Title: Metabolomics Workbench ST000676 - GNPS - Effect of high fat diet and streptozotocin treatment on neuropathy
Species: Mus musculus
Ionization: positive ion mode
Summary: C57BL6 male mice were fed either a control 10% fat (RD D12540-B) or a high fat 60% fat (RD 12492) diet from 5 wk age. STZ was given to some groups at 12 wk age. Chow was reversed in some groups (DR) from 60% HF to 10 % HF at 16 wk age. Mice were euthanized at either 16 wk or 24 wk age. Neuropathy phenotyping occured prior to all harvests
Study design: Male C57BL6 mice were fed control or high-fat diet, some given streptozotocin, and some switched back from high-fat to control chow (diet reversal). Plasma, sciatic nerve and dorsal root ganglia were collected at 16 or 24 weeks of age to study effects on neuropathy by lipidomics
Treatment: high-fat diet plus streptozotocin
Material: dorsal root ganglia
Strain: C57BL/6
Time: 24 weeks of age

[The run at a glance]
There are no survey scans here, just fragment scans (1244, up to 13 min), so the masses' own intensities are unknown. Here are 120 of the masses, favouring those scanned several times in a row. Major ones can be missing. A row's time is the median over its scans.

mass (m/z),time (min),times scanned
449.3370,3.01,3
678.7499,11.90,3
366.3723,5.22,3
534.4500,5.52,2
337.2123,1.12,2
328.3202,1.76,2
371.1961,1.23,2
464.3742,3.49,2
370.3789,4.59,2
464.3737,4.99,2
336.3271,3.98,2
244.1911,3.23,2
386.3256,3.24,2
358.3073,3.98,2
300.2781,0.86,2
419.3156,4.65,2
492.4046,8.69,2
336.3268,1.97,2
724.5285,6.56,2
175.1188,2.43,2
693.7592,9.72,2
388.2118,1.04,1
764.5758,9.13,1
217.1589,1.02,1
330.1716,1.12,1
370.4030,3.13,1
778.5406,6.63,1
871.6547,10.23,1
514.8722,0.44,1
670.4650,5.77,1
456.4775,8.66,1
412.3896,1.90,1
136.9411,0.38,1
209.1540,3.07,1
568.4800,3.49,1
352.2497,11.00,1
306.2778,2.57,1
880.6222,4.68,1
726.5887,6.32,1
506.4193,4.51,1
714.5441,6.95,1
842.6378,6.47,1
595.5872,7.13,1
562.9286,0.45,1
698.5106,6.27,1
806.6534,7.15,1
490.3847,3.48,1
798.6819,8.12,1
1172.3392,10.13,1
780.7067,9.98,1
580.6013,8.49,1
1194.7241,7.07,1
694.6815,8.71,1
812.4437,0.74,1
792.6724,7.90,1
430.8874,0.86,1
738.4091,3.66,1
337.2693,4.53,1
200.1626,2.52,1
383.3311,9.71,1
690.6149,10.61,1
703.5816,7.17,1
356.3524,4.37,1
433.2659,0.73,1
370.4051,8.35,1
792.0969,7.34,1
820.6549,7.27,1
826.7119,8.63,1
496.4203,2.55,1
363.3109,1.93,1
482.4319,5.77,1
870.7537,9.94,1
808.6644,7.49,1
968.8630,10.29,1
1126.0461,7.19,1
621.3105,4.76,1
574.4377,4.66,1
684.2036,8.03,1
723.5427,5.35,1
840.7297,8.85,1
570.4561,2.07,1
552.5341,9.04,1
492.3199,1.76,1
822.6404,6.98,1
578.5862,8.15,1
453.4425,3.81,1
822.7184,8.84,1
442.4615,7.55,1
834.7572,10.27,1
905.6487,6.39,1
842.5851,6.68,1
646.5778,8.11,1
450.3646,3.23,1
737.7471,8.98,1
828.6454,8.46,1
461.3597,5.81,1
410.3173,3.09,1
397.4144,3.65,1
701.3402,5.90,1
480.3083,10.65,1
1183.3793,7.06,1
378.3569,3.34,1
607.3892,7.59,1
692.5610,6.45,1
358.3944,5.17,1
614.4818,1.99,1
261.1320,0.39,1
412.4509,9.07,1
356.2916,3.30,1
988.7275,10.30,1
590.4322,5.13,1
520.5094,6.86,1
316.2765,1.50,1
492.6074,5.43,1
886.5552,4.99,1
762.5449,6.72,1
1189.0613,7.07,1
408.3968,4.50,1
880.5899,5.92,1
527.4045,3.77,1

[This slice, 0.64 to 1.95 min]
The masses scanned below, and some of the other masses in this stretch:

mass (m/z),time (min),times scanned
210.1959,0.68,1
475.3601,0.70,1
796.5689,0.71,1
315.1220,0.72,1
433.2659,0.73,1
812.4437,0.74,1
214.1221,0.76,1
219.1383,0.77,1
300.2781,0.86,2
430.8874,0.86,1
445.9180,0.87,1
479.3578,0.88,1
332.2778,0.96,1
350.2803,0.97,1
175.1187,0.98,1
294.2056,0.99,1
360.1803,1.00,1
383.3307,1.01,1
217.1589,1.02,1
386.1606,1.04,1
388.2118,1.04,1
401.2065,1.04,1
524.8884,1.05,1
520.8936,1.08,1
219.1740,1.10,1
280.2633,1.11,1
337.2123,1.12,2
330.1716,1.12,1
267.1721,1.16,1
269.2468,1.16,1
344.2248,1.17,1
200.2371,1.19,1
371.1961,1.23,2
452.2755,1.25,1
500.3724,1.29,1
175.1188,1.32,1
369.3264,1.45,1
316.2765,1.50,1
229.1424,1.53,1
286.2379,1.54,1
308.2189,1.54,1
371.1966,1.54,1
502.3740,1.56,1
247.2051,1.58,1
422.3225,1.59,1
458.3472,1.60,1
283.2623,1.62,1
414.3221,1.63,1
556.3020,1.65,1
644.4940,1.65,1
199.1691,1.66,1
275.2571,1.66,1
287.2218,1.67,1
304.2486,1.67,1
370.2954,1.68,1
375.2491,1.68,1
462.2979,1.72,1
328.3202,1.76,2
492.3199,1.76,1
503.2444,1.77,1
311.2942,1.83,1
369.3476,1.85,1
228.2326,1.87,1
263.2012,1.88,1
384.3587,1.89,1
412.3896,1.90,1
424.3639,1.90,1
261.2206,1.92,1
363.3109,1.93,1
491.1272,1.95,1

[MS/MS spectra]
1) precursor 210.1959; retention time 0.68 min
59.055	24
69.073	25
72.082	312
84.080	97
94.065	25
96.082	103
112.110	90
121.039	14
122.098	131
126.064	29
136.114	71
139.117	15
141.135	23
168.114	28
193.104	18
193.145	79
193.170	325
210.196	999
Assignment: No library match. No formula scored well. Losses from the precursor: NH3 to 193.170. Small ions: 94.065 C6H8N+.

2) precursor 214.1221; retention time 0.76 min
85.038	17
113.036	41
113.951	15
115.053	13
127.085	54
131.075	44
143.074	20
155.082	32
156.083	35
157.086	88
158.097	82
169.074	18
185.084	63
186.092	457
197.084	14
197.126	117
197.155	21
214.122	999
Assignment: Tentative composition C14H16NO+. This scan alone may not settle the call.
Ranked candidates for C14H15NO [M+H]+:
- 0.28 1-(3-methylbut-2-enyl)indole-3-carbaldehyde, CC(C)=CCn1cc(C=O)c2ccccc21
- 0.07 6-(3-methylbut-2-enyl)-1H-indole-3-carbaldehyde, CC(C)=CCc1ccc2c(C=O)c[nH]c2c1
- 0.06 1-(2-methylbut-3-en-2-yl)indole-3-carbaldehyde, C=CC(C)(C)n1cc(C=O)c2ccccc21
- 0.03 1-(3-methylbut-2-enyl)indole-5-carbaldehyde, CC(C)=CCn1ccc2cc(C=O)ccc21
- 0.56 none of these
Assigned peaks:
- 158.097 = C11H12N+
- 185.084 = C12H11NO+•
- 186.092 = C12H12NO+
- 214.122 = C14H16NO+ precursor

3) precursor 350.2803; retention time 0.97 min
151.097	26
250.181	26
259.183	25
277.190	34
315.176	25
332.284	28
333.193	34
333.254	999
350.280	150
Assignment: Composition C20H36N3O2+; not identified further.
Assigned peaks:
- 333.254 = C20H33N2O2+
- 350.280 = C20H36N3O2+ precursor

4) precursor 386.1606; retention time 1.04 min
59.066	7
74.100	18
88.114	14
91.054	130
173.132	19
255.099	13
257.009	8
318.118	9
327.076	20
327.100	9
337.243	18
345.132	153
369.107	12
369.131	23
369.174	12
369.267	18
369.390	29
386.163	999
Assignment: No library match. No formula scored well. Small ions: 173.132 C13H17+, 91.054 C7H7+.

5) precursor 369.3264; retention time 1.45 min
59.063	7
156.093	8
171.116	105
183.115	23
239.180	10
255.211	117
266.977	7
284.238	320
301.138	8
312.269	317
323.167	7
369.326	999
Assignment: Ion C25H41N2+, likely [M+H]+ of C25H40N2; structure open.
Assigned peaks:
- 171.116 = C13H15+
- 255.211 = C19H27+
- 284.238 = C20H30N+
- 312.269 = C22H34N+
- 369.326 = C25H41N2+ precursor

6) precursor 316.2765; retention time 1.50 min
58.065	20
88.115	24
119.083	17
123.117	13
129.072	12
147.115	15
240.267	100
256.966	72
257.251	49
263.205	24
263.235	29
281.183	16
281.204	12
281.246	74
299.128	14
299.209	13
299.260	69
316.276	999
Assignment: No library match. No formula scored well. Small ions: 58.065 C3H8N+.

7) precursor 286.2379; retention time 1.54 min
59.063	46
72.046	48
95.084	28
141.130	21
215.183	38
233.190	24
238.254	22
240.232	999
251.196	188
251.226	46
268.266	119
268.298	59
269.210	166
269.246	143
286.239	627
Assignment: Tentative composition C16H32NO3+. This spectrum alone may not be enough to confirm it.
Ranked candidates for C16H31NO3 [M+H]+:
- 0.27 CCCCCCCCCCCN1CC(O)CC1C(=O)O
- 0.03 5-oxo-5-(undecylamino)pentanoic acid, CCCCCCCCCCCNC(=O)CCCC(=O)O
- 0.03 14-(dimethylamino)-14-oxotetradecanoic acid, CN(C)C(=O)CCCCCCCCCCCCC(=O)O
- 0.67 none of these
Assigned peaks:
- 240.232 = C15H30NO+
- 269.210 = C16H29O3+
- 286.239 = C16H32NO3+ precursor

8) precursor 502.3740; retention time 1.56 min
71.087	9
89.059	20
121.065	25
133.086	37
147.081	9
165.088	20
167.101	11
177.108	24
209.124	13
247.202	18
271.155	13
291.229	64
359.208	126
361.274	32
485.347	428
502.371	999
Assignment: Ion C27H52NO7+, likely [M+NH4]+ of C27H48O7; structure open. Class: Benzene and substituted derivatives.
Ranked candidates for C27H48O7 [M+NH4]+:
- 0.13 CCCCCCC(C)(C)c1ccc(OCCOCCOCCOCCOCCOCCO)cc1
- 0.12 CCCCCCCCCc1ccc(OCCOCCOCCOCCOCCOCCO)cc1
- 0.75 none of these
Assigned peaks:
- 121.065 = C8H9O+
- 359.208 = C18H31O7+
- 485.347 = C27H49O7+
- 502.371 = C27H52NO7+ precursor

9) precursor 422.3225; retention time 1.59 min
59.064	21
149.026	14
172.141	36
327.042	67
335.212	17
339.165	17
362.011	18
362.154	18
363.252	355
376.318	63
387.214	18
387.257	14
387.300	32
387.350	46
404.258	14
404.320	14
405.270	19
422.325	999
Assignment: Composition C23H45NNaO4+; not identified further. This scan alone may not settle the call.
Assigned peaks:
- 363.252 = C20H36NaO4+
- 376.318 = C22H43NNaO2+
- 422.325 = C23H45NNaO4+ precursor

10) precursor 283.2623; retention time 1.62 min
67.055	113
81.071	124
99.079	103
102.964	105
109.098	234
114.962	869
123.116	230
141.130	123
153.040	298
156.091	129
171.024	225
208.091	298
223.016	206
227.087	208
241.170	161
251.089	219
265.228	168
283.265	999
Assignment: Composition C18H35O2+; not identified further. This scan alone may not settle the call.

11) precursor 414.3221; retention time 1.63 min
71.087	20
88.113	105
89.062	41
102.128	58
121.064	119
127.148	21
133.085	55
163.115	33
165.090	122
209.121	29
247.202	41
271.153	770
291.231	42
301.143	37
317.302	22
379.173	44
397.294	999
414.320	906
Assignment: Ion C23H44NO5+, likely [M+NH4]+ of C23H40O5; structure open.
Assigned peaks:
- 271.153 = C14H23O5+
- 397.294 = C23H41O5+
- 414.320 = C23H44NO5+ precursor

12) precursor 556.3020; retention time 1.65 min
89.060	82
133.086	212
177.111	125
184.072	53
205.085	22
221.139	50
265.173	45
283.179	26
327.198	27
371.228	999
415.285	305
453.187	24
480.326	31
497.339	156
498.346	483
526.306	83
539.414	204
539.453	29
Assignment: Tentative composition C28H47NO8P+. This scan alone may not settle the call.

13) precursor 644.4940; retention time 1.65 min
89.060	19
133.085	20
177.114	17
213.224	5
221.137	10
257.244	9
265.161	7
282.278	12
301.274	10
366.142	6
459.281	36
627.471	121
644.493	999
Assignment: Tentatively CCCCCCCCCCCCOCCOCCOCCOCCOCCOCCOCCOCCOCCOCCO or a related isomer (C32H66O11, [M+NH4]+). Class: Organooxygen compounds.
Assigned peaks:
- 89.060 = C4H9O2+
- 133.085 = C6H13O3+
- 177.114 = C11H15NO+•
- 221.137 = C10H21O5+
- 282.278 = C18H36NO+
- 301.274 = C18H37O3+
- 459.281 = C20H43O11+
- 627.471 = C32H67O11+
- 644.493 = C32H70NO11+ precursor

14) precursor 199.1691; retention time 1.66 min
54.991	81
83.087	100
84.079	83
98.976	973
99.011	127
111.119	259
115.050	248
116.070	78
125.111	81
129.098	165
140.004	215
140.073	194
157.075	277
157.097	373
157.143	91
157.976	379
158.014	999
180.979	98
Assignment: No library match. No formula scored well. Small ions: 83.087 C6H11+.

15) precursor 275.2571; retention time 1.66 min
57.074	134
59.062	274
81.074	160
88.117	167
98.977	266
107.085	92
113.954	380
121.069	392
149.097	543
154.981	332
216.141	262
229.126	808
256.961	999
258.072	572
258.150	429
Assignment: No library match. No formula scored well.

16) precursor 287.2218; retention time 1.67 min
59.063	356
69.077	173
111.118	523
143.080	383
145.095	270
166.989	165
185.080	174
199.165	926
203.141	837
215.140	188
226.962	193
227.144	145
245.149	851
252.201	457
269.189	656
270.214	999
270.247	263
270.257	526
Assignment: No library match. No formula scored well. Small ions: 111.118 C8H15+.

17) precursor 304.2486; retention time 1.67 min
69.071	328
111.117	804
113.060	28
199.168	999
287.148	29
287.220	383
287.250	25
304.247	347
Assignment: Tentative composition C16H34NO4+. This ion alone may not settle the call.
Assigned peaks:
- 111.117 = C8H15+
- 199.168 = C12H23O2+
- 304.247 = C16H34NO4+ precursor

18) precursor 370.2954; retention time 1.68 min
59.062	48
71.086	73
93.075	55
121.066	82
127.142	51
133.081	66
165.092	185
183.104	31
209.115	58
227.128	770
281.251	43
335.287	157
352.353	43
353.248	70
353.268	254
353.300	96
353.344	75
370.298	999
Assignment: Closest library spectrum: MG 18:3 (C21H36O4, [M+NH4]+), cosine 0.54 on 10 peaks; too weak to name it. Formula candidates: C21H40NO4+, score 0.73. Top candidate: [M+NH4]+ of C21H36O4. Assuming C21H40NO4+: fragments: 353.268 C21H37O4+, 227.128 C12H19O4+, 165.092 C10H13O2+, 71.086 C5H11+. Losses from the precursor: NH3 to 353.268.

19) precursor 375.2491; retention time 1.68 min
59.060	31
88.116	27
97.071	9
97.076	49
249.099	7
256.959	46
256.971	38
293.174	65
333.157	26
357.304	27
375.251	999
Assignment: Tentative composition C21H36NaO4+. This ion alone may not settle the call.

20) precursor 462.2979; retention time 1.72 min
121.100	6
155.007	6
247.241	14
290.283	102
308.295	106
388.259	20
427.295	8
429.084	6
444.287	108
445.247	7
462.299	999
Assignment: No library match. Formula candidates: C25H40N3O5+, score 0.16. Losses from the precursor: H2O to 444.287.

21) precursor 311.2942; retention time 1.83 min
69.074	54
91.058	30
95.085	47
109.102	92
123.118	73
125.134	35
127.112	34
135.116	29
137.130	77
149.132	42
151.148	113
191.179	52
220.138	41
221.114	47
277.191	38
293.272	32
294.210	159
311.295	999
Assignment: Composition C20H39O2+; not identified further.

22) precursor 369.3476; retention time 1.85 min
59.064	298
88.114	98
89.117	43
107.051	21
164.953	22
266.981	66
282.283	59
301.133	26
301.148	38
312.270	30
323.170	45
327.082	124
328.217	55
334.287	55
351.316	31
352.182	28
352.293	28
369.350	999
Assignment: Composition C22H45N2O2+; not identified further. This ion alone may not settle the call.

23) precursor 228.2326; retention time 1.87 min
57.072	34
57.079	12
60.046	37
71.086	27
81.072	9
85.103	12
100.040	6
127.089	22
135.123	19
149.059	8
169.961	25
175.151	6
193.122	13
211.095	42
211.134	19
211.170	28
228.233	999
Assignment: Tentative composition C14H30NO+. This spectrum alone may not be enough to confirm it.

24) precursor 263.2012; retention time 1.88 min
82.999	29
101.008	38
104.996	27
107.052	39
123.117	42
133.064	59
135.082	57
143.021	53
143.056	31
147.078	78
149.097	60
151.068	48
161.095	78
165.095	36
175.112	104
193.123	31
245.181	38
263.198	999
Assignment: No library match. No formula scored well. Small ions: 123.117 C9H15+.

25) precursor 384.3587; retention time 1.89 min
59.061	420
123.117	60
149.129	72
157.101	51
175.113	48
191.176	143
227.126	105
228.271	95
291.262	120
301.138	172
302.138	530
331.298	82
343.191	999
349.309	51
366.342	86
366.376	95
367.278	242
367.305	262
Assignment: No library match. No formula scored well. Small ions: 157.101 C12H13+, 123.117 C9H15+, 59.061 C2H7N2+.

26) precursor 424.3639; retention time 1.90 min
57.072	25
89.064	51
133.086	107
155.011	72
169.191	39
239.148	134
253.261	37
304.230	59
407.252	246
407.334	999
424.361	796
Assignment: Composition C22H50NO6+; not identified further. This scan alone may not settle the call.

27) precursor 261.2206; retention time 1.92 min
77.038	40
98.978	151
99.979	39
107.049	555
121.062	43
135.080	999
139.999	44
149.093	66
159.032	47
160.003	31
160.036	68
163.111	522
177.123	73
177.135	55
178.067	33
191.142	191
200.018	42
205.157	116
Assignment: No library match. Formula candidates: C18H29O+, score 0.59. Assuming C18H29O+: peaks explained: 163.111 C11H15O+, 135.080 C9H11O+, 107.049 C7H7O+, 77.038 C6H5+. Losses from the precursor: C4H8 to 205.157.

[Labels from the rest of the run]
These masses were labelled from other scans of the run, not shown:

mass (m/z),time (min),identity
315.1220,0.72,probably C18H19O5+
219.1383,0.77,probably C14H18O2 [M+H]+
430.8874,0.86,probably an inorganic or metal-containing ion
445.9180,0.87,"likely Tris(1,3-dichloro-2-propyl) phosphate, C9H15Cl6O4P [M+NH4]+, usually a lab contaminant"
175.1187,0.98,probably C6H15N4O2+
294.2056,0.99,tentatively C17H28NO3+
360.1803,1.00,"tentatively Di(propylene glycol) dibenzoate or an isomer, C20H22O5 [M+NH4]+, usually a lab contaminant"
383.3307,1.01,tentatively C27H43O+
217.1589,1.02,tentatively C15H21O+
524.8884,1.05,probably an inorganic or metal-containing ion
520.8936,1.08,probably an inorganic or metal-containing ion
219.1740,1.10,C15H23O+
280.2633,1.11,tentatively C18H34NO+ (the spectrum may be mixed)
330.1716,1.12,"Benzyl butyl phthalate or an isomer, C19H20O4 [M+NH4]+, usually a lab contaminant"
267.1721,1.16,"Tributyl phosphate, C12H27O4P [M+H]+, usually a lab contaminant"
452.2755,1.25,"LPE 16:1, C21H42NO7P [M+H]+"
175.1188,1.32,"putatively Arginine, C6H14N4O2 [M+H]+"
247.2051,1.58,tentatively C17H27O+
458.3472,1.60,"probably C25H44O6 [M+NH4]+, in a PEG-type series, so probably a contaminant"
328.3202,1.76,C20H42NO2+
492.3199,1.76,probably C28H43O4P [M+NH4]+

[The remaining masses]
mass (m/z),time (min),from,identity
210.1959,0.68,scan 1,unknown
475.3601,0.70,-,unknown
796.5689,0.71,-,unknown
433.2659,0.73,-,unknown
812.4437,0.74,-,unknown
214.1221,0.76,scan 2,tentatively C14H16NO+
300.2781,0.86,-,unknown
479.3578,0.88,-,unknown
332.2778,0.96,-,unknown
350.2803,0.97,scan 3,C20H36N3O2+
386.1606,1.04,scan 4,unknown
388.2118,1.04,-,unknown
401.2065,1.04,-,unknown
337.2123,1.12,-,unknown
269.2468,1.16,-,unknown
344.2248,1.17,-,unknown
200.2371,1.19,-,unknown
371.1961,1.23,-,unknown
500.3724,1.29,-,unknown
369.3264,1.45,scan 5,probably C25H40N2 [M+H]+
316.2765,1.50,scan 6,unknown
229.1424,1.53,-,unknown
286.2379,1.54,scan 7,tentatively C16H32NO3+
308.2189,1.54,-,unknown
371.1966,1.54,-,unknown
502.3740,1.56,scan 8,"probably C27H48O7 [M+NH4]+, in a PEG-type series, so probably a contaminant"
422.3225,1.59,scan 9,probably C23H45NNaO4+
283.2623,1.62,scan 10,probably C18H35O2+
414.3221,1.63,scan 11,"probably C23H40O5 [M+NH4]+, in a PEG-type series, so probably a contaminant"
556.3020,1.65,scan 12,tentatively C28H47NO8P+
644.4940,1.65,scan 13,"tentatively CCCCCCCCCCCCOCCOCCOCCOCCOCCOCCOCCOCCOCCOCCO or an isomer, C32H66O11 [M+NH4]+, usually a lab contaminant"
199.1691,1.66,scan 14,unknown
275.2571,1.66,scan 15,unknown
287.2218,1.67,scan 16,unknown
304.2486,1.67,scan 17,tentatively C16H34NO4+
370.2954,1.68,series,"probably an ethoxylated polymer, in a series with steps of C2H4O"
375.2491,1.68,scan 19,tentatively C21H36NaO4+
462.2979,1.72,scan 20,unknown
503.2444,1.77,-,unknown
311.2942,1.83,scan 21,probably C20H39O2+
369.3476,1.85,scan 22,probably C22H45N2O2+
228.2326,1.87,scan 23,tentatively C14H30NO+
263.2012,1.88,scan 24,unknown
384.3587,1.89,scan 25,unknown
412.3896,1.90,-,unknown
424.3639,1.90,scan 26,probably C22H50NO6+
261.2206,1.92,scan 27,unknown
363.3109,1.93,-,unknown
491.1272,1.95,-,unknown